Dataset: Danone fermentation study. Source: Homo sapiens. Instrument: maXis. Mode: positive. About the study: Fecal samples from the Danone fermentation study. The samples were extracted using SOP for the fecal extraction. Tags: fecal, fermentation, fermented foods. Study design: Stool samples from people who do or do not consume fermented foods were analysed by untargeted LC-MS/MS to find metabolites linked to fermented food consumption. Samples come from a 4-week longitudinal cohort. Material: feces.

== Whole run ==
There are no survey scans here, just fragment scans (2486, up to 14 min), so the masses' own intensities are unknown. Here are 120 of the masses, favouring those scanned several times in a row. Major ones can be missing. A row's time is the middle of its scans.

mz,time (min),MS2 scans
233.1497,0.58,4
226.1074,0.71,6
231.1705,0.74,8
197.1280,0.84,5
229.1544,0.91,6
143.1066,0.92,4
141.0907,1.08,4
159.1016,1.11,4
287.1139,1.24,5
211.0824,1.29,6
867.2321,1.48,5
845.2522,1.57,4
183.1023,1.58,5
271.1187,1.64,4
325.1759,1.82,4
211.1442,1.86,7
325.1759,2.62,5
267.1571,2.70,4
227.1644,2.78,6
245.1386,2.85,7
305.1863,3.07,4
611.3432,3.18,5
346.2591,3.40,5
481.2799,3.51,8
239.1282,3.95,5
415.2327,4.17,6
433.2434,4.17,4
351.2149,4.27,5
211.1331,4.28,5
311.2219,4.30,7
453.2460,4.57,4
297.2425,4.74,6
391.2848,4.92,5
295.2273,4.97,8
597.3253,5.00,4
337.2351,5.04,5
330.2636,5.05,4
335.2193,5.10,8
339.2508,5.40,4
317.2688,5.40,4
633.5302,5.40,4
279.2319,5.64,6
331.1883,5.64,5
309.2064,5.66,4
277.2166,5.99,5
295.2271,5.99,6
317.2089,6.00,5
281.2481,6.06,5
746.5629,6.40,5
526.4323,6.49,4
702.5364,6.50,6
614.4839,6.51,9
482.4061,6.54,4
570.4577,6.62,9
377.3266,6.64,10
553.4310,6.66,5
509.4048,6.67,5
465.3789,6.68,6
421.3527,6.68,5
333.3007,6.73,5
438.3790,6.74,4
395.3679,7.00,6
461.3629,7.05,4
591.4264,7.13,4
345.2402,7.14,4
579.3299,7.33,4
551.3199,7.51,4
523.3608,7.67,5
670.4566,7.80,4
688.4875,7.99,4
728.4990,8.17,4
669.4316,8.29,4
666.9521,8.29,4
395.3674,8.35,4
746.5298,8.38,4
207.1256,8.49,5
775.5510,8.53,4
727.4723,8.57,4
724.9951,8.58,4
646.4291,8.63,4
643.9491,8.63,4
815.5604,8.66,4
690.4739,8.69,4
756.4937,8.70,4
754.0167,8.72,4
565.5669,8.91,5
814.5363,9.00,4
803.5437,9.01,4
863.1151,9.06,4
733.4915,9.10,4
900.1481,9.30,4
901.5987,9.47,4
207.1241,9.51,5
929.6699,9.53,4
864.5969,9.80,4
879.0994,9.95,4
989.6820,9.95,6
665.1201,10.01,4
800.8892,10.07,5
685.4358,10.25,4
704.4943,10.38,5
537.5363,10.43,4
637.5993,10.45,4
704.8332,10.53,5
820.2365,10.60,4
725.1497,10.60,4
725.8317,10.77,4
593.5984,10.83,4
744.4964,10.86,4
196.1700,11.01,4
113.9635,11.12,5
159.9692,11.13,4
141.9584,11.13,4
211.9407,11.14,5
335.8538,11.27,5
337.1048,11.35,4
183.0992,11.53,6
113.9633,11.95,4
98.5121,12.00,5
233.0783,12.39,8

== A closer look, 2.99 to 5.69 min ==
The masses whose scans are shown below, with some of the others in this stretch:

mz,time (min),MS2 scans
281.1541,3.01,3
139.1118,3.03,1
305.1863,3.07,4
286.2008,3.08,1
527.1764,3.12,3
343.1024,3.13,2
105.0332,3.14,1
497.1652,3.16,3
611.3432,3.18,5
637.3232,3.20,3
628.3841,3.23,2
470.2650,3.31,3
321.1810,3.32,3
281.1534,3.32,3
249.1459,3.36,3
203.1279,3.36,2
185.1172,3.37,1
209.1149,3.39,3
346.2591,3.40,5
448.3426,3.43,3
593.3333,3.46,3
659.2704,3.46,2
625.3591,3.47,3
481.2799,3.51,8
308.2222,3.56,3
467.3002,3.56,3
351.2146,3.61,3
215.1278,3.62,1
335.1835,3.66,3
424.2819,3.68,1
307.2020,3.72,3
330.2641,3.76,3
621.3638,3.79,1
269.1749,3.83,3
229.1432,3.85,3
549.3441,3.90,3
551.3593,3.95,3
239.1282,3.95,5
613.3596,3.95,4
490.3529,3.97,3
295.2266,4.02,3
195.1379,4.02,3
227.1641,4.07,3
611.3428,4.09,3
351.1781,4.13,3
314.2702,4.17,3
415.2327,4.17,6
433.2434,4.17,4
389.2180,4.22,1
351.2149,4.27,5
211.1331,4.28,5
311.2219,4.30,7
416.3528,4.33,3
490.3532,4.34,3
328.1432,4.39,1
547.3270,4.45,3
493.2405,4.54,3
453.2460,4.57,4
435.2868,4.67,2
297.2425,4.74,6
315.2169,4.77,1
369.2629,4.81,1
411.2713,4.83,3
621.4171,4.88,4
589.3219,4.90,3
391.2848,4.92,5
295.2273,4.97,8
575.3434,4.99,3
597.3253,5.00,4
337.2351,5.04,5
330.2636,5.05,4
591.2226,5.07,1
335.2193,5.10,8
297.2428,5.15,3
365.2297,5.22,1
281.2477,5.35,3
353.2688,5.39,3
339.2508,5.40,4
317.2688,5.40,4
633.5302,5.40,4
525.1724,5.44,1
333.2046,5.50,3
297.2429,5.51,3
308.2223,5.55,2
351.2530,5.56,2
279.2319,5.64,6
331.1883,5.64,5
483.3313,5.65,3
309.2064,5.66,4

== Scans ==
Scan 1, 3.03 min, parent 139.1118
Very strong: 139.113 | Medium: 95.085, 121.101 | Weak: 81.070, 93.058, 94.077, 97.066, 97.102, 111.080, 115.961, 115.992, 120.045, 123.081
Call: The ion is C9H15O+. Confidence 1.00.
Assigned peaks: 81.070 C6H9+; 95.085 C7H11+; 97.102 C7H13+; 111.080 C7H11O+; 121.101 C9H13+; 123.081 C8H11O+; 139.113 C9H15O+ (precursor)

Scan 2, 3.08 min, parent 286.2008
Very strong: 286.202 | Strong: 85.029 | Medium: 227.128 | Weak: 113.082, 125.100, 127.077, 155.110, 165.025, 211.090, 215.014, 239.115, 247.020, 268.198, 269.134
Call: The ion is C15H28NO4+. Confidence 0.99.
Assigned peaks: 85.029 C4H5O2+; 227.128 C12H19O4+; 286.202 C15H28NO4+ (precursor)

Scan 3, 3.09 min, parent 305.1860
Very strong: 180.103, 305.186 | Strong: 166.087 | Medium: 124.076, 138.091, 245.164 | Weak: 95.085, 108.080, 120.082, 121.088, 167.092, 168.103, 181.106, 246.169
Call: The ion is C17H25N2O3+. Confidence 0.98.
Assigned peaks: 95.085 C7H11+; 124.076 C7H10NO+; 138.091 C8H12NO+; 166.087 C9H12NO2+; 180.103 C10H14NO2+; 245.164 C15H21N2O+; 305.186 C17H25N2O3+ (precursor)

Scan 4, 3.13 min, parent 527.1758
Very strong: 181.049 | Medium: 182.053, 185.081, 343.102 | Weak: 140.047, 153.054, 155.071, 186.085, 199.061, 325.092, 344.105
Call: [M+H]+ of C24H30O13; a weak lead is COc1cc(C(=O)OCC2OC(Oc3cc(OC)c(OC)c(OC)c3)C(O)C(O)C2O)cc(OC)c1O or something close to it. Confidence 0.53. Likely class: Tannins.
Possible structures for C24H30O13 [M+H]+ (probability): COc1cc(C(=O)OCC2OC(Oc3cc(OC)c(OC)c(OC)c3)C(O)C(O)C2O)cc(OC)c1O 12%; COc1cc(OC)c(OC2OC(COC(=O)c3cc(OC)c(O)c(OC)c3)C(O)C(O)C2O)c(OC)c1 (in silico) 4%; something else 84%
Assigned peaks: 153.054 C8H9O3+; 181.049 C9H9O4+; 185.081 C9H13O4+; 199.061 C9H11O5+; 325.092 C15H17O8+; 343.102 C15H19O9+

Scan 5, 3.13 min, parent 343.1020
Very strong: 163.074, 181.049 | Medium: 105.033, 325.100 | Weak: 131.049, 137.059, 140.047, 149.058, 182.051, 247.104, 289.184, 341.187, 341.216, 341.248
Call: Tentative composition C15H19O9+. This scan alone may not settle the call. Much of the strong signal is not assigned to this ion.

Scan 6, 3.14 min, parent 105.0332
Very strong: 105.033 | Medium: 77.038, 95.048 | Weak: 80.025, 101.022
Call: Likely formula C7H4O ([M+H]+, ion C7H5O+). This scan alone may not settle the call. Confidence 0.70.
Possible structures for C7H4O [M+H]+ (probability): hept-1-en-3,5-diyn-1-one, CC#CC#CC=C=O 8%; bicyclo[3.1.0]hexa-1,3,5-triene-2-carbaldehyde, O=Cc1ccc2cc1-2 3%; something else 89%
Assigned peaks: 77.038 C6H5+; 80.025 C5H4O+•; 105.033 C7H5O+ (precursor)

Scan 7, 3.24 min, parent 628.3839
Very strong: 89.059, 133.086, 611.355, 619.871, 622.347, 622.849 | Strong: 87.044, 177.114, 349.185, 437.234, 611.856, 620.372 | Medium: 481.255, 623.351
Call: Mass differences fit NH3 to 611.355. Small ions: 133.086 C6H13O3+, 89.059 C4H9O2+, 87.044 C4H7O2+. Possible markers: 133.086 (polyethylene glycol unit), 89.059 (polyethylene glycol unit). Formula: undetermined. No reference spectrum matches.

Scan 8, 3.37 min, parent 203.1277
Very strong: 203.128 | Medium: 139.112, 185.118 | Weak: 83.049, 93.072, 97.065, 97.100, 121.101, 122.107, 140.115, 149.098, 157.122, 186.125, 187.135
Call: Likely formula C10H18O4 ([M+H]+, ion C10H19O4+). Confidence 0.95.
Possible structures for C10H18O4 [M+H]+ (probability): Sebacic acid, O=C(O)CCCCCCCCC(=O)O 49%; something else 51%
Assigned peaks: 83.049 C5H7O+; 97.065 C6H9O+; 121.101 C9H13+; 139.112 C9H15O+; 157.122 C9H17O2+; 185.118 C10H17O3+; 203.128 C10H19O4+ (precursor)

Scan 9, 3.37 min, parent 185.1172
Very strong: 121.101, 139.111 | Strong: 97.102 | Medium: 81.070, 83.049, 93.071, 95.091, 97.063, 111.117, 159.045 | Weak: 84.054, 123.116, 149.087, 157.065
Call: Comes out with scan 8, and together they fit one molecule, C10H18O4, as [M+H]+ there and [M+H-H2O]+ here. The ion is then C10H17O3+.
Assigned peaks: 81.070 C6H9+; 83.049 C5H7O+; 93.071 C7H9+; 97.102 C7H13+; 111.117 C8H15+; 121.101 C9H13+; 139.111 C9H15O+

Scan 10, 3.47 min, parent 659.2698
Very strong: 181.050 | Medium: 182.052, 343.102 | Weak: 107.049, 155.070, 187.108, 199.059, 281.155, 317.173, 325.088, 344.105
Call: The ion is C34H43O13+. Confidence 0.91.
Assigned peaks: 107.049 C7H7O+; 181.050 C9H9O4+; 199.059 C9H11O5+; 343.102 C15H19O9+

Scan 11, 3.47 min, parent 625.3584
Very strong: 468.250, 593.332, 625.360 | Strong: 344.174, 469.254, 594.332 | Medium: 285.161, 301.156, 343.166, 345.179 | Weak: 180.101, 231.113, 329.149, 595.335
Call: Likely formula C34H48N4O7 ([M+H]+, ion C34H49N4O7+). Confidence 0.91.
Assigned peaks: 180.101 C10H14NO2+; 231.113 C13H15N2O2+; 285.161 C17H21N2O2+; 301.156 C17H21N2O3+; 329.149 C18H21N2O4+; 343.166 C19H23N2O4+; 468.250 C26H34N3O5+; 593.332 C33H45N4O6+; 625.360 C34H49N4O7+ (precursor)

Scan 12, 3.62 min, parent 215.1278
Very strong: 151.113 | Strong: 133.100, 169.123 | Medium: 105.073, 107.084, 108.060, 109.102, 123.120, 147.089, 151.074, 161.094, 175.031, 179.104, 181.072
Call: The ion is C11H19O4+.

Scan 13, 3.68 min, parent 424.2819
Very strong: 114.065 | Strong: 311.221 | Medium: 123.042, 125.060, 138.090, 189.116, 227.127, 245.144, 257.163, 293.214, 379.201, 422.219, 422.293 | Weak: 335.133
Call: Small ions: 125.060 C7H9O2+, 114.065 C4H8N3O+. Formula: undetermined. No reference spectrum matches.

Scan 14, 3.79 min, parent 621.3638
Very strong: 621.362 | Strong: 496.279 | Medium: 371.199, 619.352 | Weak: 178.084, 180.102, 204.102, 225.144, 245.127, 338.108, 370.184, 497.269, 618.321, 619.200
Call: Tentative composition C35H49N4O6+. Another ion of the same compound would help confirm this. Confidence 0.64.
Assigned peaks: 180.102 C10H14NO2+; 204.102 C12H14NO2+; 225.144 C8H21N2O5+; 245.127 C14H17N2O2+; 338.108 C27H14+•; 370.184 C16H26N4O6+•; 496.279 C28H38N3O5+; 497.269 C33H37O4+; 621.362 C35H49N4O6+ (precursor)

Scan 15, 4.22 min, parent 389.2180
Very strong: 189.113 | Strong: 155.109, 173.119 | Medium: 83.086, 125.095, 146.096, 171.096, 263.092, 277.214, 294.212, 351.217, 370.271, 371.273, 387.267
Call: Small ions: 146.096 C10H12N+, 83.086 C6H11+. Formula: undetermined. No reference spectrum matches.

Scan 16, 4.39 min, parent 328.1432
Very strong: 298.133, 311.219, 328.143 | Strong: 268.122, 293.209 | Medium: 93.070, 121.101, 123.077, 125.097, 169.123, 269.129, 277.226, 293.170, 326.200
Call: Mass differences fit CH2O to 298.133, C2H4O2 to 268.122. Small ions: 169.123 C10H17O2+, 121.101 C9H13+, 93.070 C7H9+. Formula: undetermined. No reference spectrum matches.

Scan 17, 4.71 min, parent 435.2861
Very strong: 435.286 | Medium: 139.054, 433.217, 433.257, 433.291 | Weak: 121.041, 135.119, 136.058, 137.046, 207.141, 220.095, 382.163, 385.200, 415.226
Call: Tentative composition C27H40NaO3+. Another ion of the same compound would help confirm this.

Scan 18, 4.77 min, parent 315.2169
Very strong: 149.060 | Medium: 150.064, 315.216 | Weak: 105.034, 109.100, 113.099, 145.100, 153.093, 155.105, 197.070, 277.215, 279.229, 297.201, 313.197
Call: Tentative composition C17H31O5+. Confidence 0.59.
Assigned peaks: 149.060 C9H9O2+; 315.216 C17H31O5+ (precursor)

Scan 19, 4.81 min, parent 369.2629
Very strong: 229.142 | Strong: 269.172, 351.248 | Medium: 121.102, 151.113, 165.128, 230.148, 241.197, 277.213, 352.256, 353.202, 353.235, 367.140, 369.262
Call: Tentative composition C21H37O5+.

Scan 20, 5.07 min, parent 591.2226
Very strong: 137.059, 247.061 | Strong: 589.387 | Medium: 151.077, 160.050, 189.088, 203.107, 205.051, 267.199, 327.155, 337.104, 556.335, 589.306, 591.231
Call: Formula: undetermined. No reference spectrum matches.

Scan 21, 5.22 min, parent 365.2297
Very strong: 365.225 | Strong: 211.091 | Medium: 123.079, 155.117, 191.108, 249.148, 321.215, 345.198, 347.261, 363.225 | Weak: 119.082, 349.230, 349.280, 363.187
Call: Small ions: 119.082 C4H11N2O2+. Formula: undetermined. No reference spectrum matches.

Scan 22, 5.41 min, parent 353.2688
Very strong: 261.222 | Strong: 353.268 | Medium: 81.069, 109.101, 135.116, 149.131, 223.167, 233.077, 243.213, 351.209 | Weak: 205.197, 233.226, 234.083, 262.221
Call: Tentatively the lipid MG 18:3 (C21H36O4, [M+H]+). Confidence 0.58.
Assigned peaks: 81.069 C6H9+; 109.101 C8H13+; 135.116 C10H15+; 233.226 C17H29+; 261.222 C18H29O+; 353.268 C21H37O4+ (precursor)

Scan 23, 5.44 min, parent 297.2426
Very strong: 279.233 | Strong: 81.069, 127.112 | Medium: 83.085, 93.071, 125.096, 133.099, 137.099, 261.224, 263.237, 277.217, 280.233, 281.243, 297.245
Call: The ion is C18H33O3+.

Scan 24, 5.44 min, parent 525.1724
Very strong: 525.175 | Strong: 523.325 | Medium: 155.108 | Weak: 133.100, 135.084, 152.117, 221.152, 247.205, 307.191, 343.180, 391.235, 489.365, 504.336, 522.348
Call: The ion is C26H30NaO10+. Another ion of the same compound would help confirm this.

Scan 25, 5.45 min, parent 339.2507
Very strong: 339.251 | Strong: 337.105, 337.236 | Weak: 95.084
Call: Tentative composition C18H36NaO4+.

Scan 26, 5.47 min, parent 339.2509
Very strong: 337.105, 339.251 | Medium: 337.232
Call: Tentative composition C18H36NaO4+.

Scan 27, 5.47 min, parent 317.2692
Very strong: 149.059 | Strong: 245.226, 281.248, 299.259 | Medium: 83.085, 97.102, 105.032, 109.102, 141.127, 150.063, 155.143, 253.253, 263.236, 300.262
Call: Likely formula C18H36O4 ([M+H]+, ion C18H37O4+). Confidence 0.92.
Possible structures for C18H36O4 [M+H]+ (probability): 9,10-Dihydroxystearic acid, CCCCCCCCC(O)C(O)CCCCCCCC(=O)O 15%; 4,14-dihydroxy-octadecanoic acid, CCCCC(O)CCCCCCCCCC(O)CCC(=O)O 3%; something else 82%
Assigned peaks: 83.085 C6H11+; 97.102 C7H13+; 109.102 C8H13+; 141.127 C9H17O+; 155.143 C10H19O+; 245.226 C18H29+; 253.253 C17H33O+; 263.236 C18H31O+; 281.248 C18H33O2+; 299.259 C18H35O3+

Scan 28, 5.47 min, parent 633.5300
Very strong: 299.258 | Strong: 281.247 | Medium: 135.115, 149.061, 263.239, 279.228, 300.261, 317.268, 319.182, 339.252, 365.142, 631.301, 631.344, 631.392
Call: Comes out with scan 27, and the two masses fit one molecule, C18H36O4, as [M+H]+ there and [2M+H]+ here. That would make the ion C36H73O8+.

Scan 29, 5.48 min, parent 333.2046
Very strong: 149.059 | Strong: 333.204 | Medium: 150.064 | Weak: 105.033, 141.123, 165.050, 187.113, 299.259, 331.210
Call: Likely formula C20H28O4 ([M+H]+, ion C20H29O4+). This scan alone may not settle the call. Confidence 0.74.
Assigned peaks: 149.059 C9H9O2+; 333.204 C20H29O4+ (precursor)

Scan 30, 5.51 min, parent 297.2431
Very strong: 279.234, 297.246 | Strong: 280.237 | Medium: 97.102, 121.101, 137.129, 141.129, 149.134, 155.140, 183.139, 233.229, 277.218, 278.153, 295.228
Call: Small ions: 121.101 C9H13+, 97.102 C7H13+. Formula: undetermined. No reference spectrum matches.

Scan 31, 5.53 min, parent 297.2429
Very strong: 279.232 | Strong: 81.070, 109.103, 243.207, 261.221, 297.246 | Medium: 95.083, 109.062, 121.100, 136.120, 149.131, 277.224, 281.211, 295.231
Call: The ion is C18H33O3+.

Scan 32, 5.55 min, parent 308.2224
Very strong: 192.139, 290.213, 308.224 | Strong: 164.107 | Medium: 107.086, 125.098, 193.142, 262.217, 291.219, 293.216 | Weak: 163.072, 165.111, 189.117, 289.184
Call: The ion is C18H30NO3+. This scan alone may not settle the call. Confidence 0.94.
Assigned peaks: 107.086 C8H11+; 164.107 C10H14NO+; 192.139 C12H18NO+; 262.217 C17H28NO+; 308.224 C18H30NO3+ (precursor)

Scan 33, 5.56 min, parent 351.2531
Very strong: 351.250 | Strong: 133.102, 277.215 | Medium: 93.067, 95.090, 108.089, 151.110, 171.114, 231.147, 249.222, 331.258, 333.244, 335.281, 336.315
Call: The ion is C21H35O4+.

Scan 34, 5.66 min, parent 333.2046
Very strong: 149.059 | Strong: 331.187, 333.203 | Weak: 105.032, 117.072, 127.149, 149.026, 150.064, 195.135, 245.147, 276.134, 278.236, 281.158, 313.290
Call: Tentative composition C20H29O4+. This scan alone may not settle the call. Confidence 0.84.
Assigned peaks: 149.059 C9H9O2+; 333.203 C20H29O4+ (precursor)

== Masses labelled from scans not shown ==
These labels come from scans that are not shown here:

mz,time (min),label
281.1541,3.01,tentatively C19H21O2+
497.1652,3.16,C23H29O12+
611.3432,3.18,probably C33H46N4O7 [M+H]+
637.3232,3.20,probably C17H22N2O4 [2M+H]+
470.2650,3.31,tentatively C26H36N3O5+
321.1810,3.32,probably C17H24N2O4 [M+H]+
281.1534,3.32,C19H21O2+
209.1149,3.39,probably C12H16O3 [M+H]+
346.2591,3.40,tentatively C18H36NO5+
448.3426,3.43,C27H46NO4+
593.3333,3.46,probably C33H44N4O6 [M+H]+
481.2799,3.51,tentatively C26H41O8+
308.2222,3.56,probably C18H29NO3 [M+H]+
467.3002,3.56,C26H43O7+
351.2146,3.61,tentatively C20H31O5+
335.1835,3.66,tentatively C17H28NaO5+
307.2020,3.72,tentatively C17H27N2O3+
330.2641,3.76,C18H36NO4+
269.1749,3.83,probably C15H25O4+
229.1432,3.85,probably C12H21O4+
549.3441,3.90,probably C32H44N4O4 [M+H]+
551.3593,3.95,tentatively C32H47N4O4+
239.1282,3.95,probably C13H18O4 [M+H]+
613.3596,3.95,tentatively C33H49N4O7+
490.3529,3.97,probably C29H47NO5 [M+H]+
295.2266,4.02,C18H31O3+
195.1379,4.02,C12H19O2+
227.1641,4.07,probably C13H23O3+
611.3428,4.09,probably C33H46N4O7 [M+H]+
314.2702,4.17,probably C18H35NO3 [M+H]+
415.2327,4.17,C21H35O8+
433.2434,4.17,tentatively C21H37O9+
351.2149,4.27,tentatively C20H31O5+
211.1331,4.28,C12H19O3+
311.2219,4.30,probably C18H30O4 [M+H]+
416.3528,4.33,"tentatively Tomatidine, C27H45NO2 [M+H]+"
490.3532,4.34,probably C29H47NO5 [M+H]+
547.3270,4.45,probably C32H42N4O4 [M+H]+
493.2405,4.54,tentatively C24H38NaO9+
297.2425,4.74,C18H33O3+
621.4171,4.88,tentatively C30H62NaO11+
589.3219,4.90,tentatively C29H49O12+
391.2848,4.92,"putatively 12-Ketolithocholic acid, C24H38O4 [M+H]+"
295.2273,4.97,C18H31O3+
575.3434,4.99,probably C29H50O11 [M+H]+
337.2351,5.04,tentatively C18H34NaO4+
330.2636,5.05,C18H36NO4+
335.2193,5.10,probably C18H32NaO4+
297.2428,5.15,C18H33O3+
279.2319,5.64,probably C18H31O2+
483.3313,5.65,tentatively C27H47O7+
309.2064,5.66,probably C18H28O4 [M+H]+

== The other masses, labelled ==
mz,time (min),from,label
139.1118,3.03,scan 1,C9H15O+
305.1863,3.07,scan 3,C17H25N2O3+
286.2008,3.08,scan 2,C15H28NO4+
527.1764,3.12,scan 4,"tentatively COc1cc(C(=O)OCC2OC(Oc3cc(OC)c(OC)c(OC)c3)C(O)C(O)C2O)cc(OC)c1O or an isomer, C24H30O13 [M+H]+"
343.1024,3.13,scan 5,tentatively C15H19O9+ (the spectrum may be mixed)
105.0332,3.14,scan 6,probably C7H4O [M+H]+
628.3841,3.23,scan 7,unlabelled
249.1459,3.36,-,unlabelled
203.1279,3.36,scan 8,probably C10H18O4 [M+H]+
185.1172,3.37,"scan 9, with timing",probably [M+H-H2O]+ of the molecule that gives 203.1279 (C10H18O4)
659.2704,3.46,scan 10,C34H43O13+
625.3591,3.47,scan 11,probably C34H48N4O7 [M+H]+
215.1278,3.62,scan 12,probably C11H19O4+
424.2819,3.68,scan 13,unlabelled
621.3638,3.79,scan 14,tentatively C35H49N4O6+
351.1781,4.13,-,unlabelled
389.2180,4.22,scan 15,unlabelled
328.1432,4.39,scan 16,unlabelled
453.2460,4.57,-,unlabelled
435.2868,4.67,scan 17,tentatively C27H40NaO3+
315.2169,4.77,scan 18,tentatively C17H31O5+
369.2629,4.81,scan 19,tentatively C21H37O5+
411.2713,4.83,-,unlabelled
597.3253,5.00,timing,probably [M+Na]+ of the molecule that gives 575.3434 (C29H50O11)
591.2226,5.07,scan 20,unlabelled
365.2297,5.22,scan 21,unlabelled
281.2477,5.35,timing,probably [M+H-2H2O]+ of the molecule that gives 317.2688 (C18H36O4)
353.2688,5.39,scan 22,"tentatively MG 18:3, C21H36O4 [M+H]+"
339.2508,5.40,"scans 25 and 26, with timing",probably [M+Na]+ of the molecule that gives 317.2688 (C18H36O4)
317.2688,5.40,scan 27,probably C18H36O4 [M+H]+
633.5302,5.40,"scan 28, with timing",probably [2M+H]+ of the molecule that gives 317.2688 (C18H36O4)
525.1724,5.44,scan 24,probably C26H30NaO10+
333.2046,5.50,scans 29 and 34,probably C20H28O4 [M+H]+
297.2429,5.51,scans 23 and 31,probably C18H33O3+
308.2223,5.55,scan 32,probably C18H30NO3+
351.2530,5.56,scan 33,probably C21H35O4+
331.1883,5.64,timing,probably [M+Na]+ of the molecule that gives 309.2064 (C18H28O4)

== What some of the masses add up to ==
- At 3.36 min, 2 masses probably come from one molecule, C10H18O4: 203.1279 [M+H]+ and 185.1172 [M+H-H2O]+.
- At 4.99 min, 2 masses probably come from one molecule, C29H50O11: 575.3434 [M+H]+ and 597.3253 [M+Na]+.
- At 5.40 min, 4 masses probably come from one molecule, C18H36O4: 317.2688 [M+H]+, 339.2508 [M+Na]+, 281.2477 [M+H-2H2O]+ and 633.5302 [2M+H]+.
- At 5.66 min, 2 masses probably come from one molecule, C18H28O4: 309.2064 [M+H]+ and 331.1883 [M+Na]+.